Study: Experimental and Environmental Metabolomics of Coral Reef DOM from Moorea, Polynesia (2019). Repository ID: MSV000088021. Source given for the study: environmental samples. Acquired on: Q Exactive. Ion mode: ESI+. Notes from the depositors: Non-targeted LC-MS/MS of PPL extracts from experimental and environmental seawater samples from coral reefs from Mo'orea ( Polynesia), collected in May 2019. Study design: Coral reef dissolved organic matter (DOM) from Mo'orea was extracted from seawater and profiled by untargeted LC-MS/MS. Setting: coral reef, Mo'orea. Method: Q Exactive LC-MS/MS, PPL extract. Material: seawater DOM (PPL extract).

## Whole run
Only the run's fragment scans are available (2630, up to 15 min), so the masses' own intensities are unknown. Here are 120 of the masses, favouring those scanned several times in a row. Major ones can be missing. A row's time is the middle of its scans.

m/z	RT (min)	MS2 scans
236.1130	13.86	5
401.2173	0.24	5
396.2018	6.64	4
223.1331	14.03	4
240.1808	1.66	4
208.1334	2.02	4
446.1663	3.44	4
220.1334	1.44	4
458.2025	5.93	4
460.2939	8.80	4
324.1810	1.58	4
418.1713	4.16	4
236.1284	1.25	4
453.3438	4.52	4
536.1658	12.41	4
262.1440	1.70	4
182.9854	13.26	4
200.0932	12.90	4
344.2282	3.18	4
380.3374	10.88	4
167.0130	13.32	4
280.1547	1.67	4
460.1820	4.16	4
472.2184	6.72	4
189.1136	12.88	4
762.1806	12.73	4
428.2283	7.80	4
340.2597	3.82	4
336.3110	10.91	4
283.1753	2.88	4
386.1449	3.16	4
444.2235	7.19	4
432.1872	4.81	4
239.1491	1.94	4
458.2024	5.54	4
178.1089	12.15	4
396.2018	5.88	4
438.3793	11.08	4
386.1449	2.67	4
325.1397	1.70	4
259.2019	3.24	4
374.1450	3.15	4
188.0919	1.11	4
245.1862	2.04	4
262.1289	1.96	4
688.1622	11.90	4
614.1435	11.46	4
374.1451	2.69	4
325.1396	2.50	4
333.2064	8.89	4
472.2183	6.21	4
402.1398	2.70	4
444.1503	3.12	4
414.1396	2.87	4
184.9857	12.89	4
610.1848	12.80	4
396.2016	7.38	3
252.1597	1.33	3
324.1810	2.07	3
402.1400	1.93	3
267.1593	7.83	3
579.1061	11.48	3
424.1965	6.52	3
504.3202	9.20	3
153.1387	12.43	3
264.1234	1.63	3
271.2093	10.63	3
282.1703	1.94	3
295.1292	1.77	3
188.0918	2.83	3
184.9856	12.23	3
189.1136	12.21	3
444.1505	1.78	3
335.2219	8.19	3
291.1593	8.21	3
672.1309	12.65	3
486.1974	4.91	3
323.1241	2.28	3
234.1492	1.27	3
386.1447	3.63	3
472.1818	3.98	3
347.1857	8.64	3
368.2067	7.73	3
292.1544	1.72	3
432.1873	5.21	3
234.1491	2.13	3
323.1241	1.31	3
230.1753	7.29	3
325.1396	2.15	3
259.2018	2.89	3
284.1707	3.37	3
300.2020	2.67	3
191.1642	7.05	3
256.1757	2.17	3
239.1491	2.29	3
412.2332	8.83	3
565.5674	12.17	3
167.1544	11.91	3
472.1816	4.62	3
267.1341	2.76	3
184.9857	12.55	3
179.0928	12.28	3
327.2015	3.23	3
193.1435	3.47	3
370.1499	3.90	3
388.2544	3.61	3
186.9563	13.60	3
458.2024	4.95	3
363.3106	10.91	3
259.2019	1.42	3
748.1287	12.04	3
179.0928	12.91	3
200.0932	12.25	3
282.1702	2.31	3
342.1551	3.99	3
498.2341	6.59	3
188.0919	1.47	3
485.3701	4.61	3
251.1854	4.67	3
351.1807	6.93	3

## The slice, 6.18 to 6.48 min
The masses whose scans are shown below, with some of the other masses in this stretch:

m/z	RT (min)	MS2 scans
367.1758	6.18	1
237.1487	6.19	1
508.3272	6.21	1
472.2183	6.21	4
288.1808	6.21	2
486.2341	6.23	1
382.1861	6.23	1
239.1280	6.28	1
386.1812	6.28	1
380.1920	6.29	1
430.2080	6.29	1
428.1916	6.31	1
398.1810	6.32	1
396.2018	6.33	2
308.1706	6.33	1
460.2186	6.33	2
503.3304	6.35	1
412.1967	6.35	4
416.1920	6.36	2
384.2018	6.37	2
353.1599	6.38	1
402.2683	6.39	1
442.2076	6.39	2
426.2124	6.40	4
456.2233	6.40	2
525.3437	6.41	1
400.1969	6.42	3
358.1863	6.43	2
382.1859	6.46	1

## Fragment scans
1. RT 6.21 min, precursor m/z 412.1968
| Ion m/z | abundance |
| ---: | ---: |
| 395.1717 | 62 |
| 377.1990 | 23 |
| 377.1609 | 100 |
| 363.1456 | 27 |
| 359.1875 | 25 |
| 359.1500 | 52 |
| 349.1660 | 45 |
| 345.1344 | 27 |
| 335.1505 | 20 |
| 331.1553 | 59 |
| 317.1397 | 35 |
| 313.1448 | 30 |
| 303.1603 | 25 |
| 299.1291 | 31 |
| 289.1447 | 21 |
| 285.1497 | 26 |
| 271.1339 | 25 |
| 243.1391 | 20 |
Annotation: Likely formula C20H26O8 ([M+NH4]+, ion C20H30NO8+).
Fragment ions:
- 243.1391 = C16H19O2+ (C4H11NO6 lost)
- 271.1339 = C17H19O3+
- 285.1497 = C18H21O3+
- 289.1447 = C17H21O4+ (C3H9NO4 lost)
- 299.1291 = C18H19O4+
- 303.1603 = C18H23O4+ (C2H7NO4 lost)
- 313.1448 = C19H21O4+
- 317.1397 = C18H21O5+
- 331.1553 = C19H23O5+
- 335.1505 = C18H23O6+ (C2H7NO2 lost)
- 345.1344 = C19H21O6+
- 349.1660 = C19H25O6+ (CH5NO2 lost)
- 359.1500 = C20H23O6+ (2 H2O + NH3 lost)
- 363.1456 = C19H23O7+
- 377.1609 = C20H25O7+ (H2O + NH3 lost)
- 395.1717 = C20H27O8+ (NH3 lost)

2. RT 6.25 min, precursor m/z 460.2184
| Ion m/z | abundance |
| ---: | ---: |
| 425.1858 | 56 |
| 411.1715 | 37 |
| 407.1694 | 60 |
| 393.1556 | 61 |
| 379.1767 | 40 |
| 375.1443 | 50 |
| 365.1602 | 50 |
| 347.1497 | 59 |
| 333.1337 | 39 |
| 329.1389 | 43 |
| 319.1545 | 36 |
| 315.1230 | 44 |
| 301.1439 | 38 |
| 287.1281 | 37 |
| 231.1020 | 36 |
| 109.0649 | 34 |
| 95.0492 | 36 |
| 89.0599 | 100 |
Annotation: Likely formula C21H30O10 ([M+NH4]+, ion C21H34NO10+).
Fragment ions:
- 89.0599 = C4H9O2+
- 95.0492 = C6H7O+
- 109.0649 = C7H9O+
- 231.1020 = C14H15O3+
- 301.1439 = C18H21O4+
- 315.1230 = C18H19O5+
- 319.1545 = C18H23O5+
- 329.1389 = C19H21O5+
- 333.1337 = C18H21O6+
- 347.1497 = C19H23O6+
- 365.1602 = C19H25O7+
- 375.1443 = C20H23O7+
- 379.1767 = C20H27O7+
- 393.1556 = C20H25O8+
- 407.1694 = C21H27O8+ (2 H2O + NH3 lost)

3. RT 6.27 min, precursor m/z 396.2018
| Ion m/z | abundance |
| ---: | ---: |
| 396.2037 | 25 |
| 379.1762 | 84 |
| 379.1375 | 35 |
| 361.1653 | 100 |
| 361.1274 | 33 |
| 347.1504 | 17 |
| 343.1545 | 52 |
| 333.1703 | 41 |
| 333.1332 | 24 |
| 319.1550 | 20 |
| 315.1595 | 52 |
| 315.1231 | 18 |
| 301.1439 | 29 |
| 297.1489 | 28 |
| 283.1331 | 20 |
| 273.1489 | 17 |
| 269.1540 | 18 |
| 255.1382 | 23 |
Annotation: Likely formula C20H26O7 ([M+NH4]+, ion C20H30NO7+).
Fragment ions:
- 255.1382 = C17H19O2+
- 269.1540 = C18H21O2+
- 273.1489 = C17H21O3+ (C3H9NO4 lost)
- 283.1331 = C18H19O3+
- 297.1489 = C19H21O3+
- 301.1439 = C18H21O4+
- 315.1231 = C18H19O5+
- 315.1595 = C19H23O4+
- 319.1550 = C18H23O5+ (C2H7NO2 lost)
- 333.1332 = C18H21O6+
- 333.1703 = C19H25O5+ (CH5NO2 lost)
- 343.1545 = C20H23O5+ (2 H2O + NH3 lost)
- 347.1504 = C19H23O6+
- 361.1653 = C20H25O6+ (H2O + NH3 lost)
- 379.1762 = C20H27O7+ (NH3 lost)
- 396.2037 = C20H30NO7+ precursor

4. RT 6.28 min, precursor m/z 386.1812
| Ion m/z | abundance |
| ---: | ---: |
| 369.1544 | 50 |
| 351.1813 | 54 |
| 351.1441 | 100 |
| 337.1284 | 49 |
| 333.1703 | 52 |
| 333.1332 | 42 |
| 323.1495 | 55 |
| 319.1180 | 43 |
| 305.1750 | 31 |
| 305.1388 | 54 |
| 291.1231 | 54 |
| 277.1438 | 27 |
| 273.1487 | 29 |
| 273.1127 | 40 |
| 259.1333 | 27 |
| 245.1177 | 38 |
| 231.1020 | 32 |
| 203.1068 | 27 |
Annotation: Likely formula C18H24O8 ([M+NH4]+, ion C18H28NO8+).
Fragment ions:
- 203.1068 = C13H15O2+ (C5H13NO6 lost)
- 245.1177 = C15H17O3+
- 259.1333 = C16H19O3+
- 273.1127 = C16H17O4+
- 273.1487 = C17H21O3+
- 277.1438 = C16H21O4+ (C2H7NO4 lost)
- 291.1231 = C16H19O5+
- 305.1388 = C17H21O5+
- 319.1180 = C17H19O6+
- 323.1495 = C17H23O6+ (CH5NO2 lost)
- 333.1332 = C18H21O6+ (2 H2O + NH3 lost)
- 337.1284 = C17H21O7+
- 351.1441 = C18H23O7+ (H2O + NH3 lost)
- 369.1544 = C18H25O8+ (NH3 lost)

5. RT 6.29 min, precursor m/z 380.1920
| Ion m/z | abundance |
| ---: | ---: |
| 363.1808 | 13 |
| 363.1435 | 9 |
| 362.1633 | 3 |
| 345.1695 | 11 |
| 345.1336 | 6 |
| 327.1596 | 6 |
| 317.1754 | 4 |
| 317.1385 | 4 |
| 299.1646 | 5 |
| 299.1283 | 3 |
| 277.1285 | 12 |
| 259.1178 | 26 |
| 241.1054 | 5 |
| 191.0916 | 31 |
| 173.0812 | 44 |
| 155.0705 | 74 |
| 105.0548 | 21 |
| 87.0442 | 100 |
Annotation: Likely CC(O)CC(=O)OC(C)CC(=O)OC(C)CC(=O)OC(C)CC(=O)O (C16H26O9, [M+NH4]+).
Fragment ions:
- 87.0442 = C4H7O2+
- 105.0548 = C4H9O3+
- 155.0705 = C8H11O3+
- 173.0812 = C8H13O4+
- 191.0916 = C8H15O5+ (C8H15NO4 lost)
- 259.1178 = C12H19O6+ (C4H11NO3 lost)
- 277.1285 = C12H21O7+ (C4H9NO2 lost)
Chance of each structure for C16H26O9 [M+NH4]+:
- 0.70 CC(O)CC(=O)OC(C)CC(=O)OC(C)CC(=O)OC(C)CC(=O)O
- 0.30 something else

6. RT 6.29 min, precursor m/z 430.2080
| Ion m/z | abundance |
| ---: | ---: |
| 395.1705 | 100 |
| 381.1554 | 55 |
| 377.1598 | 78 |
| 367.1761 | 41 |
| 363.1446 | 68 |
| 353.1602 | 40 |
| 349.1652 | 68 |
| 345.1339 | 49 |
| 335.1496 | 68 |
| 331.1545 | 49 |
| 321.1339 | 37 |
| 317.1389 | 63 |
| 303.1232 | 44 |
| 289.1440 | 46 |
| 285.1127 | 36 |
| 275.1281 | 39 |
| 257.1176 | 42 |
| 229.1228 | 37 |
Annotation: Likely formula C20H28O9 ([M+NH4]+, ion C20H32NO9+).
Fragment ions:
- 229.1228 = C15H17O2+
- 285.1127 = C17H17O4+
- 289.1440 = C17H21O4+
- 303.1232 = C17H19O5+
- 317.1389 = C18H21O5+
- 321.1339 = C17H21O6+
- 331.1545 = C19H23O5+
- 335.1496 = C18H23O6+
- 345.1339 = C19H21O6+
- 349.1652 = C19H25O6+
- 353.1602 = C18H25O7+ (C2H7NO2 lost)
- 363.1446 = C19H23O7+
- 367.1761 = C19H27O7+ (CH5NO2 lost)
- 377.1598 = C20H25O7+ (2 H2O + NH3 lost)
- 381.1554 = C19H25O8+
- 395.1705 = C20H27O8+ (H2O + NH3 lost)

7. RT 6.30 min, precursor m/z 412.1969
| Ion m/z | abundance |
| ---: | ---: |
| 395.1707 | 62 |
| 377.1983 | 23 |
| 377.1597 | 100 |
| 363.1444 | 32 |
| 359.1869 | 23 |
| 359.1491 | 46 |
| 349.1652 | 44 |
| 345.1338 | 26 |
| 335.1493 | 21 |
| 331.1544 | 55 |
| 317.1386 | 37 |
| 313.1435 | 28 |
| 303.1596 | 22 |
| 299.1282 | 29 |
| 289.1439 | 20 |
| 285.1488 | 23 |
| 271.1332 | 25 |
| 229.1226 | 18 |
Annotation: Likely formula C20H26O8 ([M+NH4]+, ion C20H30NO8+).
Fragment ions:
- 229.1226 = C15H17O2+ (C5H13NO6 lost)
- 271.1332 = C17H19O3+
- 285.1488 = C18H21O3+
- 289.1439 = C17H21O4+ (C3H9NO4 lost)
- 299.1282 = C18H19O4+
- 303.1596 = C18H23O4+ (C2H7NO4 lost)
- 313.1435 = C19H21O4+
- 317.1386 = C18H21O5+
- 331.1544 = C19H23O5+
- 335.1493 = C18H23O6+ (C2H7NO2 lost)
- 345.1338 = C19H21O6+
- 349.1652 = C19H25O6+ (CH5NO2 lost)
- 359.1491 = C20H23O6+ (2 H2O + NH3 lost)
- 363.1444 = C19H23O7+
- 377.1597 = C20H25O7+ (H2O + NH3 lost)
- 395.1707 = C20H27O8+ (NH3 lost)

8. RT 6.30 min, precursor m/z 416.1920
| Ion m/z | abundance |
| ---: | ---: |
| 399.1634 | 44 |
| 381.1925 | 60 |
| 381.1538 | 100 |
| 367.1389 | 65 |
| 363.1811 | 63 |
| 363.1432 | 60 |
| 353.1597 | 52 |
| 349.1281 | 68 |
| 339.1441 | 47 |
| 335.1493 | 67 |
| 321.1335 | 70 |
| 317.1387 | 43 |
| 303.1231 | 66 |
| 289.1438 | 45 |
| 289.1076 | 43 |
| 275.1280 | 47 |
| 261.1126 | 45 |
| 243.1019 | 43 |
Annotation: Likely formula C19H26O9 ([M+NH4]+, ion C19H30NO9+).
Fragment ions:
- 275.1280 = C16H19O4+
- 289.1076 = C16H17O5+
- 289.1438 = C17H21O4+
- 303.1231 = C17H19O5+
- 317.1387 = C18H21O5+
- 321.1335 = C17H21O6+
- 335.1493 = C18H23O6+
- 339.1441 = C17H23O7+ (C2H7NO2 lost)
- 349.1281 = C18H21O7+
- 353.1597 = C18H25O7+ (CH5NO2 lost)
- 363.1432 = C19H23O7+ (2 H2O + NH3 lost)
- 367.1389 = C18H23O8+
- 381.1538 = C19H25O8+ (H2O + NH3 lost)

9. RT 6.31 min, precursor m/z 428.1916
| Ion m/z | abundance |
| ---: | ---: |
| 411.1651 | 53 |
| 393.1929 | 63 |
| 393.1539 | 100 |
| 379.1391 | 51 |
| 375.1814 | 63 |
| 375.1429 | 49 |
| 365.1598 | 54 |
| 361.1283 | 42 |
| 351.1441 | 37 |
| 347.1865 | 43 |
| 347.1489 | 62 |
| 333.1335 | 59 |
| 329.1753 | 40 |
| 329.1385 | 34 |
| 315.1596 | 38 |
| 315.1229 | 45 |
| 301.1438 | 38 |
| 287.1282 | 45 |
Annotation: Likely formula C20H26O9 ([M+NH4]+, ion C20H30NO9+).
Fragment ions:
- 287.1282 = C17H19O4+
- 301.1438 = C18H21O4+
- 315.1229 = C18H19O5+
- 315.1596 = C19H23O4+
- 329.1385 = C19H21O5+
- 333.1335 = C18H21O6+
- 347.1489 = C19H23O6+
- 351.1441 = C18H23O7+ (C2H7NO2 lost)
- 361.1283 = C19H21O7+
- 365.1598 = C19H25O7+ (CH5NO2 lost)
- 379.1391 = C19H23O8+
- 393.1539 = C20H25O8+ (H2O + NH3 lost)
- 411.1651 = C20H27O9+ (NH3 lost)

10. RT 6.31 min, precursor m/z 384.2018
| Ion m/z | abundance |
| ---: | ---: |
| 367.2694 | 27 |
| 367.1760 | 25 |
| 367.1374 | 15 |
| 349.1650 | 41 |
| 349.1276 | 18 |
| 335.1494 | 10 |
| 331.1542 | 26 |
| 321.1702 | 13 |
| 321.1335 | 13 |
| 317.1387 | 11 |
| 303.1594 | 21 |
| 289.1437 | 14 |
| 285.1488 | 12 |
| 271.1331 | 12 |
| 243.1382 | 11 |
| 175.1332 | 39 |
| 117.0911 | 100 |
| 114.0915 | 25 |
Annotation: The ion is C19H30NO7+.
Fragment ions:
- 117.0911 = C6H13O2+
- 175.1332 = C9H19O3+
- 243.1382 = C16H19O2+
- 271.1331 = C17H19O3+
- 285.1488 = C18H21O3+
- 289.1437 = C17H21O4+
- 303.1594 = C18H23O4+
- 317.1387 = C18H21O5+
- 321.1335 = C17H21O6+
- 321.1702 = C18H25O5+ (CH5NO2 lost)
- 331.1542 = C19H23O5+ (2 H2O + NH3 lost)
- 335.1494 = C18H23O6+
- 349.1650 = C19H25O6+ (H2O + NH3 lost)
- 367.1760 = C19H27O7+ (NH3 lost)

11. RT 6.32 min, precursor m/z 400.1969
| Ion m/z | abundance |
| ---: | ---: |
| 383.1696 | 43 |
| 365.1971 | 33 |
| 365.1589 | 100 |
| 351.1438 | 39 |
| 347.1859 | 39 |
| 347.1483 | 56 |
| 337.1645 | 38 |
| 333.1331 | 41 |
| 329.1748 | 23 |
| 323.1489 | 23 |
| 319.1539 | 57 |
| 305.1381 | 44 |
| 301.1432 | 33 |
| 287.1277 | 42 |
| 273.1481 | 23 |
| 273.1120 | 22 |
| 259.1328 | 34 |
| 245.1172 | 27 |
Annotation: Likely formula C19H26O8 ([M+NH4]+, ion C19H30NO8+).
Fragment ions:
- 259.1328 = C16H19O3+
- 273.1120 = C16H17O4+
- 273.1481 = C17H21O3+
- 287.1277 = C17H19O4+
- 301.1432 = C18H21O4+
- 305.1381 = C17H21O5+
- 319.1539 = C18H23O5+
- 323.1489 = C17H23O6+ (C2H7NO2 lost)
- 333.1331 = C18H21O6+
- 337.1645 = C18H25O6+ (CH5NO2 lost)
- 347.1483 = C19H23O6+ (2 H2O + NH3 lost)
- 351.1438 = C18H23O7+
- 365.1589 = C19H25O7+ (H2O + NH3 lost)
- 383.1696 = C19H27O8+ (NH3 lost)

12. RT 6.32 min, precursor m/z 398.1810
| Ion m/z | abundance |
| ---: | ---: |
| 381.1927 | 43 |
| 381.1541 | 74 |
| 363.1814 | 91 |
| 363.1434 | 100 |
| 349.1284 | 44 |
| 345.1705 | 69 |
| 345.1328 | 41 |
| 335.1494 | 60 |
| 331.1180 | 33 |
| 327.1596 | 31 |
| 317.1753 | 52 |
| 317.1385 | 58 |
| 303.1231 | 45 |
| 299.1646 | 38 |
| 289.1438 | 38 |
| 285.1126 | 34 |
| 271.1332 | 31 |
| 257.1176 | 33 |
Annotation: Likely formula C19H24O8 ([M+NH4]+, ion C19H28NO8+).
Fragment ions:
- 257.1176 = C16H17O3+
- 271.1332 = C17H19O3+
- 285.1126 = C17H17O4+
- 289.1438 = C17H21O4+ (C2H7NO4 lost)
- 303.1231 = C17H19O5+
- 317.1385 = C18H21O5+
- 331.1180 = C18H19O6+
- 335.1494 = C18H23O6+ (CH5NO2 lost)
- 345.1328 = C19H21O6+ (2 H2O + NH3 lost)
- 349.1284 = C18H21O7+
- 363.1434 = C19H23O7+ (H2O + NH3 lost)
- 381.1541 = C19H25O8+ (NH3 lost)

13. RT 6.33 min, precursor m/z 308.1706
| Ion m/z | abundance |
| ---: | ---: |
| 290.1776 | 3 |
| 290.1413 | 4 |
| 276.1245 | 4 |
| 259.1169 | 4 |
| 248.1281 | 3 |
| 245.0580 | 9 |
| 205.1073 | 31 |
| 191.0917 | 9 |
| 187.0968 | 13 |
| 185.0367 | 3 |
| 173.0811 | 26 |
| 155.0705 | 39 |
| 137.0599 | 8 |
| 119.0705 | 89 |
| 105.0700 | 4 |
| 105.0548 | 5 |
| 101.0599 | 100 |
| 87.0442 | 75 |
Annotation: Tentatively COC(=O)CC(C)OC(=O)CC(C)OC(=O)CC(C)O (C13H22O7, [M+NH4]+). Class: Carboxylic acids and derivatives.
Fragment ions:
- 87.0442 = C4H7O2+
- 101.0599 = C5H9O2+
- 105.0548 = C4H9O3+
- 105.0700 = C8H9+
- 119.0705 = C5H11O3+ (C8H15NO4 lost)
- 137.0599 = C8H9O2+
- 155.0705 = C8H11O3+
- 173.0811 = C8H13O4+ (C5H13NO3 lost)
- 187.0968 = C9H15O4+ (C4H11NO3 lost)
- 191.0917 = C8H15O5+ (C5H11NO2 lost)
- 205.1073 = C9H17O5+ (C4H9NO2 lost)
Chance of each structure for C13H22O7 [M+NH4]+:
- 0.51 COC(=O)CC(C)OC(=O)CC(C)OC(=O)CC(C)O
- 0.49 something else

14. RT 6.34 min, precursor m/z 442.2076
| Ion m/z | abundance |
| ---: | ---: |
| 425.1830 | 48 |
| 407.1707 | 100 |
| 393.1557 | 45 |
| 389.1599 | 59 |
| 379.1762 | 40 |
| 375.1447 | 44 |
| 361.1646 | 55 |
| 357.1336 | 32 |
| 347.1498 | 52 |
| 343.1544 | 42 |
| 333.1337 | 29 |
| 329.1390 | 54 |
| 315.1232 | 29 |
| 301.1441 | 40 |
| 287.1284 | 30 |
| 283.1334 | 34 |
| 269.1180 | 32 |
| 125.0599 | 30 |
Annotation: Likely formula C21H28O9 ([M+NH4]+, ion C21H32NO9+).
Fragment ions:
- 125.0599 = C7H9O2+
- 283.1334 = C18H19O3+
- 301.1441 = C18H21O4+
- 315.1232 = C18H19O5+
- 329.1390 = C19H21O5+
- 333.1337 = C18H21O6+
- 343.1544 = C20H23O5+
- 347.1498 = C19H23O6+
- 357.1336 = C20H21O6+
- 361.1646 = C20H25O6+
- 375.1447 = C20H23O7+
- 379.1762 = C20H27O7+ (CH5NO2 lost)
- 389.1599 = C21H25O7+ (2 H2O + NH3 lost)
- 393.1557 = C20H25O8+
- 407.1707 = C21H27O8+ (H2O + NH3 lost)

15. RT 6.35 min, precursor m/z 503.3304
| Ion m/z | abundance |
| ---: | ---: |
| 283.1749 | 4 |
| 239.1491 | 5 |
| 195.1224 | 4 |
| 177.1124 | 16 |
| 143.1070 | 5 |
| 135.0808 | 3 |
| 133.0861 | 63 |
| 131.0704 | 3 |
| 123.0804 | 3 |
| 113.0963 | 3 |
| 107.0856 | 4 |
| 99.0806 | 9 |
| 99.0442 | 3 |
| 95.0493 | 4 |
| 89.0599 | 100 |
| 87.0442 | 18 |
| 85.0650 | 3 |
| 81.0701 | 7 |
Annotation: Low-mass fragments fit 133.0861 C6H13O3+, 99.0806 C6H11O+, 89.0599 C4H9O2+, 87.0442 C4H7O2+, 81.0701 C6H9+. Commonly read as 133.0861 (polyethylene glycol unit), 89.0599 (polyethylene glycol unit), though other structures fit. No confident formula. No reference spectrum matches.

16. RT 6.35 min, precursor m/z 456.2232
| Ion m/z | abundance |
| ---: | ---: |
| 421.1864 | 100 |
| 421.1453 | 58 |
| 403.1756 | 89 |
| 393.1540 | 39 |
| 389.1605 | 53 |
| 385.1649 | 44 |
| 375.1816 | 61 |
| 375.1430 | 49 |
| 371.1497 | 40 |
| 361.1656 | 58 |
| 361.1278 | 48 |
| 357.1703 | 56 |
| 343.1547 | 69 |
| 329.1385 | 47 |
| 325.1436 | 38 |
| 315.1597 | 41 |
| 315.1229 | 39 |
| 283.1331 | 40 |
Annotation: Likely formula C22H30O9 ([M+NH4]+, ion C22H34NO9+).
Fragment ions:
- 315.1597 = C19H23O4+
- 325.1436 = C20H21O4+
- 329.1385 = C19H21O5+
- 343.1547 = C20H23O5+
- 357.1703 = C21H25O5+
- 361.1278 = C19H21O7+
- 361.1656 = C20H25O6+
- 371.1497 = C21H23O6+
- 375.1430 = C20H23O7+
- 375.1816 = C21H27O6+
- 385.1649 = C22H25O6+
- 389.1605 = C21H25O7+
- 393.1540 = C20H25O8+
- 403.1756 = C22H27O7+ (2 H2O + NH3 lost)
- 421.1864 = C22H29O8+ (H2O + NH3 lost)

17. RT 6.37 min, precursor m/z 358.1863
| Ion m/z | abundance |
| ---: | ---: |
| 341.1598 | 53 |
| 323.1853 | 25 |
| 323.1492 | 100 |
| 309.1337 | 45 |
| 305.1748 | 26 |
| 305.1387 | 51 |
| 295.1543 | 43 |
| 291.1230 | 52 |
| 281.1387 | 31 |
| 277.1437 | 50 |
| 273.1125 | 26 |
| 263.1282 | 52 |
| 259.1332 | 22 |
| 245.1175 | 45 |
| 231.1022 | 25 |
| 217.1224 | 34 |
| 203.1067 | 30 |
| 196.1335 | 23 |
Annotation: The ion is C17H28NO7+. Class: Prenol lipids.
Fragment ions:
- 196.1335 = C11H18NO2+ (C6H10O5 lost)
- 217.1224 = C14H17O2+
- 231.1022 = C14H15O3+
- 245.1175 = C15H17O3+
- 259.1332 = C16H19O3+
- 263.1282 = C15H19O4+
- 273.1125 = C16H17O4+
- 277.1437 = C16H21O4+
- 281.1387 = C15H21O5+ (C2H7NO2 lost)
- 291.1230 = C16H19O5+
- 295.1543 = C16H23O5+ (CH5NO2 lost)
- 305.1387 = C17H21O5+ (2 H2O + NH3 lost)
- 309.1337 = C16H21O6+
- 323.1492 = C17H23O6+ (H2O + NH3 lost)
- 341.1598 = C17H25O7+ (NH3 lost)

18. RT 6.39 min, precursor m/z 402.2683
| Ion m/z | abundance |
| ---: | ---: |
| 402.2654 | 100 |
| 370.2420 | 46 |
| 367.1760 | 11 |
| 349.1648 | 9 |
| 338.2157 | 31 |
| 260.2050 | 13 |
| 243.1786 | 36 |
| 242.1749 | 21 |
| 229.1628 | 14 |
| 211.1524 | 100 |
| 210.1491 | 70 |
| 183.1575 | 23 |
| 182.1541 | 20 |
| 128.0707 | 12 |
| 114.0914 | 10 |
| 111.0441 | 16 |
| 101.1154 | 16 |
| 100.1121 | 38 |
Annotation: Neutral losses: CH4O to 370.2420. Tentative formulas, best first: C21H40NO4S+ 0.54. If right, neutral C21H39NO4S, [M+H]+. Under C21H40NO4S+: assigned ions: 370.2420 C20H36NO3S+, 338.2157 C19H32NO2S+, 260.2050 C14H30NOS+, 243.1786 C14H27OS+, 242.1749 C13H24NO3+, 229.1628 C13H25OS+, 211.1524 C13H23S+, 210.1491 C12H20NO2+, 182.1541 C11H20NO+, 128.0707 C6H10NO2+, 114.0914 C6H12NO+, 111.0441 C6H7O2+, 100.1121 C6H14N+. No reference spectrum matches.

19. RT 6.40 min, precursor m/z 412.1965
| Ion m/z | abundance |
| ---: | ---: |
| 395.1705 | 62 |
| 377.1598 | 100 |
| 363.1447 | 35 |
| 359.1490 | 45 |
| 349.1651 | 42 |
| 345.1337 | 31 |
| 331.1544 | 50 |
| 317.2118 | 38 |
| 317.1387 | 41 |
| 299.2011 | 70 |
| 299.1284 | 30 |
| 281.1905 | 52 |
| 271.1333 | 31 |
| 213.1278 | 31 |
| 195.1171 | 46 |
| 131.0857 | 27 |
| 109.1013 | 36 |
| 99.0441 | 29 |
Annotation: Likely formula C20H26O8 ([M+NH4]+, ion C20H30NO8+).
Fragment ions:
- 99.0441 = C5H7O2+
- 109.1013 = C8H13+
- 131.0857 = C10H11+
- 195.1171 = C15H15+
- 213.1278 = C15H17O+ (C5H13NO7 lost)
- 271.1333 = C17H19O3+
- 299.1284 = C18H19O4+
- 317.1387 = C18H21O5+
- 331.1544 = C19H23O5+
- 345.1337 = C19H21O6+
- 349.1651 = C19H25O6+ (CH5NO2 lost)
- 359.1490 = C20H23O6+ (2 H2O + NH3 lost)
- 363.1447 = C19H23O7+
- 377.1598 = C20H25O7+ (H2O + NH3 lost)
- 395.1705 = C20H27O8+ (NH3 lost)

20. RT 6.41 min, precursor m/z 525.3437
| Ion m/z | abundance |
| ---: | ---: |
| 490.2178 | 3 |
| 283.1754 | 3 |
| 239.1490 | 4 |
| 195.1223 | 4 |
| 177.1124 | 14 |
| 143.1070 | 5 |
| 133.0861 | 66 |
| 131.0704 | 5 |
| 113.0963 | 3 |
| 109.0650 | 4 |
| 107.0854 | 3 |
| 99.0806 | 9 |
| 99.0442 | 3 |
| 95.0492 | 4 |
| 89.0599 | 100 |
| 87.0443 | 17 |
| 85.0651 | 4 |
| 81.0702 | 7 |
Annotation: Low-mass fragments fit 133.0861 C6H13O3+, 99.0806 C6H11O+, 89.0599 C4H9O2+, 87.0443 C4H7O2+, 81.0702 C6H9+. Commonly read as 133.0861 (polyethylene glycol unit), 89.0599 (polyethylene glycol unit), though other structures fit. Tentative formulas, best first: C29H49O8+ 0.46. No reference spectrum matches.

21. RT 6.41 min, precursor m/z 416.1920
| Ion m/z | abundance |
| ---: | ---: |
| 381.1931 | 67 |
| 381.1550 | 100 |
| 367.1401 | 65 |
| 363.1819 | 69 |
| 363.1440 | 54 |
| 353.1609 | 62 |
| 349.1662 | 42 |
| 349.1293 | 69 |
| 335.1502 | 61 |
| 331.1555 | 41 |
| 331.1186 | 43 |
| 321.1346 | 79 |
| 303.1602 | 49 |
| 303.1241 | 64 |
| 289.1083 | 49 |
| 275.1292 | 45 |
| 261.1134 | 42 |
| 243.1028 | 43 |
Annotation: Likely formula C19H26O9 ([M+NH4]+, ion C19H30NO9+).
Fragment ions:
- 275.1292 = C16H19O4+
- 289.1083 = C16H17O5+
- 303.1241 = C17H19O5+
- 303.1602 = C18H23O4+
- 321.1346 = C17H21O6+
- 331.1186 = C18H19O6+
- 335.1502 = C18H23O6+
- 349.1293 = C18H21O7+
- 353.1609 = C18H25O7+ (CH5NO2 lost)
- 363.1440 = C19H23O7+ (2 H2O + NH3 lost)
- 367.1401 = C18H23O8+
- 381.1550 = C19H25O8+ (H2O + NH3 lost)

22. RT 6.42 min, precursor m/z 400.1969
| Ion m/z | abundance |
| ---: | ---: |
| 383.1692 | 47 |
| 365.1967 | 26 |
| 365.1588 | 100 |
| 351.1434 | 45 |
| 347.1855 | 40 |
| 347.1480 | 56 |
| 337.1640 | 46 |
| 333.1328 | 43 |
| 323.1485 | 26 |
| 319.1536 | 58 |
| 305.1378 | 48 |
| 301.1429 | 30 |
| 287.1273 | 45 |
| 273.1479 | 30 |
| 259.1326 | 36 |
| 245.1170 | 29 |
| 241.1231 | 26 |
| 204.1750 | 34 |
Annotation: The ion is C19H30NO8+.
Fragment ions:
- 204.1750 = C14H22N+ (C5H8O8 lost)
- 241.1231 = C16H17O2+
- 259.1326 = C16H19O3+
- 273.1479 = C17H21O3+
- 287.1273 = C17H19O4+
- 301.1429 = C18H21O4+
- 305.1378 = C17H21O5+
- 319.1536 = C18H23O5+
- 323.1485 = C17H23O6+ (C2H7NO2 lost)
- 333.1328 = C18H21O6+
- 337.1640 = C18H25O6+ (CH5NO2 lost)
- 351.1434 = C18H23O7+
- 365.1588 = C19H25O7+ (H2O + NH3 lost)
- 383.1692 = C19H27O8+ (NH3 lost)

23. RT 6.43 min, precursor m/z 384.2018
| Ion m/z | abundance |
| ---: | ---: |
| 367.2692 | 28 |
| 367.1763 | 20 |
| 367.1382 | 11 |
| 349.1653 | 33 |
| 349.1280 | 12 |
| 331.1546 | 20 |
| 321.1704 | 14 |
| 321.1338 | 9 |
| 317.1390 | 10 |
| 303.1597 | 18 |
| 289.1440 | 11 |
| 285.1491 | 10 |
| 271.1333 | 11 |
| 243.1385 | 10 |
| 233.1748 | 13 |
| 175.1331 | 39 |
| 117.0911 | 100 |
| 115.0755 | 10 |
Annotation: Likely formula C19H26O7 ([M+NH4]+, ion C19H30NO7+).
Fragment ions:
- 115.0755 = C6H11O2+
- 117.0911 = C6H13O2+
- 175.1331 = C9H19O3+
- 233.1748 = C12H25O4+ (C7H5NO3 lost)
- 243.1385 = C16H19O2+
- 271.1333 = C17H19O3+
- 285.1491 = C18H21O3+
- 289.1440 = C17H21O4+
- 303.1597 = C18H23O4+
- 317.1390 = C18H21O5+
- 321.1338 = C17H21O6+
- 321.1704 = C18H25O5+ (CH5NO2 lost)
- 331.1546 = C19H23O5+ (2 H2O + NH3 lost)
- 349.1653 = C19H25O6+ (H2O + NH3 lost)
- 367.1763 = C19H27O7+ (NH3 lost)

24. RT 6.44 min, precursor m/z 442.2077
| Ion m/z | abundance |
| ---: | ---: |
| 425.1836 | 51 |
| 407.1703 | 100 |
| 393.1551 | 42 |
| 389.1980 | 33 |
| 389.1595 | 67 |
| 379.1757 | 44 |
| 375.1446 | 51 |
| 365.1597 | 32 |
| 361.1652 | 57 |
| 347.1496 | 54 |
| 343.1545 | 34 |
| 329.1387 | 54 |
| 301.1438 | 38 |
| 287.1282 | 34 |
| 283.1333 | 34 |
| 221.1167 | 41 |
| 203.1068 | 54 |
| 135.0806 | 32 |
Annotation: Likely formula C21H28O9 ([M+NH4]+, ion C21H32NO9+).
Fragment ions:
- 135.0806 = C9H11O+
- 203.1068 = C13H15O2+
- 221.1167 = C13H17O3+
- 283.1333 = C18H19O3+
- 301.1438 = C18H21O4+
- 329.1387 = C19H21O5+
- 343.1545 = C20H23O5+
- 347.1496 = C19H23O6+
- 361.1652 = C20H25O6+
- 365.1597 = C19H25O7+ (C2H7NO2 lost)
- 375.1446 = C20H23O7+
- 379.1757 = C20H27O7+ (CH5NO2 lost)
- 389.1595 = C21H25O7+ (2 H2O + NH3 lost)
- 393.1551 = C20H25O8+
- 407.1703 = C21H27O8+ (H2O + NH3 lost)

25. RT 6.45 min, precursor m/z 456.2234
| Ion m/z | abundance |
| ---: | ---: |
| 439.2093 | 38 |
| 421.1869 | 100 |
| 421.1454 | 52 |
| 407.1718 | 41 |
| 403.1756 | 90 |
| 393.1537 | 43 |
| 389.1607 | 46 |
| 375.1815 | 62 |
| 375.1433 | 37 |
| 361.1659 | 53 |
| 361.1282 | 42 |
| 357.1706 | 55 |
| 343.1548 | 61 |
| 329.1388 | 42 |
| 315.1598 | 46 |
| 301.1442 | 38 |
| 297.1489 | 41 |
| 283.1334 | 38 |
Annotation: Likely formula C22H30O9 ([M+NH4]+, ion C22H34NO9+).
Fragment ions:
- 297.1489 = C19H21O3+
- 315.1598 = C19H23O4+
- 329.1388 = C19H21O5+
- 343.1548 = C20H23O5+
- 357.1706 = C21H25O5+
- 361.1282 = C19H21O7+
- 361.1659 = C20H25O6+
- 375.1433 = C20H23O7+
- 375.1815 = C21H27O6+
- 389.1607 = C21H25O7+
- 393.1537 = C20H25O8+
- 403.1756 = C22H27O7+ (2 H2O + NH3 lost)
- 407.1718 = C21H27O8+
- 421.1869 = C22H29O8+ (H2O + NH3 lost)

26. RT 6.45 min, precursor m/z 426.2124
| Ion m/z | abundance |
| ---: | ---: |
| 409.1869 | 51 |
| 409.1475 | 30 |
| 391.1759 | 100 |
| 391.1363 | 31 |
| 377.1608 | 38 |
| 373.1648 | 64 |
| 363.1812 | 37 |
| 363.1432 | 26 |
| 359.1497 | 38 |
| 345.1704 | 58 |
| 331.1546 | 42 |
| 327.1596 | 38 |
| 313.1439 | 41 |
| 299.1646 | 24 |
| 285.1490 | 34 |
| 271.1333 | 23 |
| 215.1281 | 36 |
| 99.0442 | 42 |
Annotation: Likely formula C21H28O8 ([M+NH4]+, ion C21H32NO8+).
Fragment ions:
- 99.0442 = C5H7O2+
- 215.1281 = C11H19O4+
- 285.1490 = C18H21O3+
- 299.1646 = C19H23O3+
- 313.1439 = C19H21O4+
- 327.1596 = C20H23O4+
- 331.1546 = C19H23O5+
- 345.1704 = C20H25O5+
- 359.1497 = C20H23O6+
- 363.1432 = C19H23O7+
- 363.1812 = C20H27O6+ (CH5NO2 lost)
- 373.1648 = C21H25O6+ (2 H2O + NH3 lost)
- 377.1608 = C20H25O7+
- 391.1759 = C21H27O7+ (H2O + NH3 lost)
- 409.1869 = C21H29O8+ (NH3 lost)

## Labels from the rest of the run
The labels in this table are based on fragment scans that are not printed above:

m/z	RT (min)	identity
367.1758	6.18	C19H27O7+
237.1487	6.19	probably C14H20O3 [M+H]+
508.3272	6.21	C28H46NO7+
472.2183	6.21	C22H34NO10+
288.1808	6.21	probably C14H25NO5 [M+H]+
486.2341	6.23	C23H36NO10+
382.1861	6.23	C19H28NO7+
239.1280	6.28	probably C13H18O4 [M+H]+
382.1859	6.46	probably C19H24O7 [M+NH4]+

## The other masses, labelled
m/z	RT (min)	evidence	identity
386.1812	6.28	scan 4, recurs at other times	probably C18H24O8 [M+NH4]+ (perhaps background, or a peak's tail)
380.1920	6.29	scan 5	likely CC(O)CC(=O)OC(C)CC(=O)OC(C)CC(=O)OC(C)CC(=O)O, C16H26O9 [M+NH4]+
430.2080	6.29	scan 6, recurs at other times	probably C20H28O9 [M+NH4]+ (perhaps background, or a peak's tail)
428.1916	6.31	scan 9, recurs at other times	probably C20H26O9 [M+NH4]+ (perhaps background, or a peak's tail)
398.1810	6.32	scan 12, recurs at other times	probably C19H24O8 [M+NH4]+ (perhaps background, or a peak's tail)
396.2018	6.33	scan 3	probably C20H26O7 [M+NH4]+
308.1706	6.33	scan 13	tentatively COC(=O)CC(C)OC(=O)CC(C)OC(=O)CC(C)O, C13H22O7 [M+NH4]+
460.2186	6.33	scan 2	probably C21H30O10 [M+NH4]+
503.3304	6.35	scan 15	unlabelled
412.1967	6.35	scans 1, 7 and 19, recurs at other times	probably C20H26O8 [M+NH4]+ (perhaps background, or a peak's tail)
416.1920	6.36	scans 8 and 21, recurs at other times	probably C19H26O9 [M+NH4]+ (perhaps background, or a peak's tail)
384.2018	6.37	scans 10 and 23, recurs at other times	probably C19H26O7 [M+NH4]+ (perhaps background, or a peak's tail)
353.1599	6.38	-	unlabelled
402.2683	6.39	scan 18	unlabelled
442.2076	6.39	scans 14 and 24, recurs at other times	probably C21H28O9 [M+NH4]+ (perhaps background, or a peak's tail)
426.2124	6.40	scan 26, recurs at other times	probably C21H28O8 [M+NH4]+ (perhaps background, or a peak's tail)
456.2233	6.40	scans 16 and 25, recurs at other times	probably C22H30O9 [M+NH4]+ (perhaps background, or a peak's tail)
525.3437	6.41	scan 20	unlabelled
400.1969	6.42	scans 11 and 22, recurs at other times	probably C19H26O8 [M+NH4]+ (perhaps background, or a peak's tail)
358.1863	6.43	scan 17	C17H28NO7+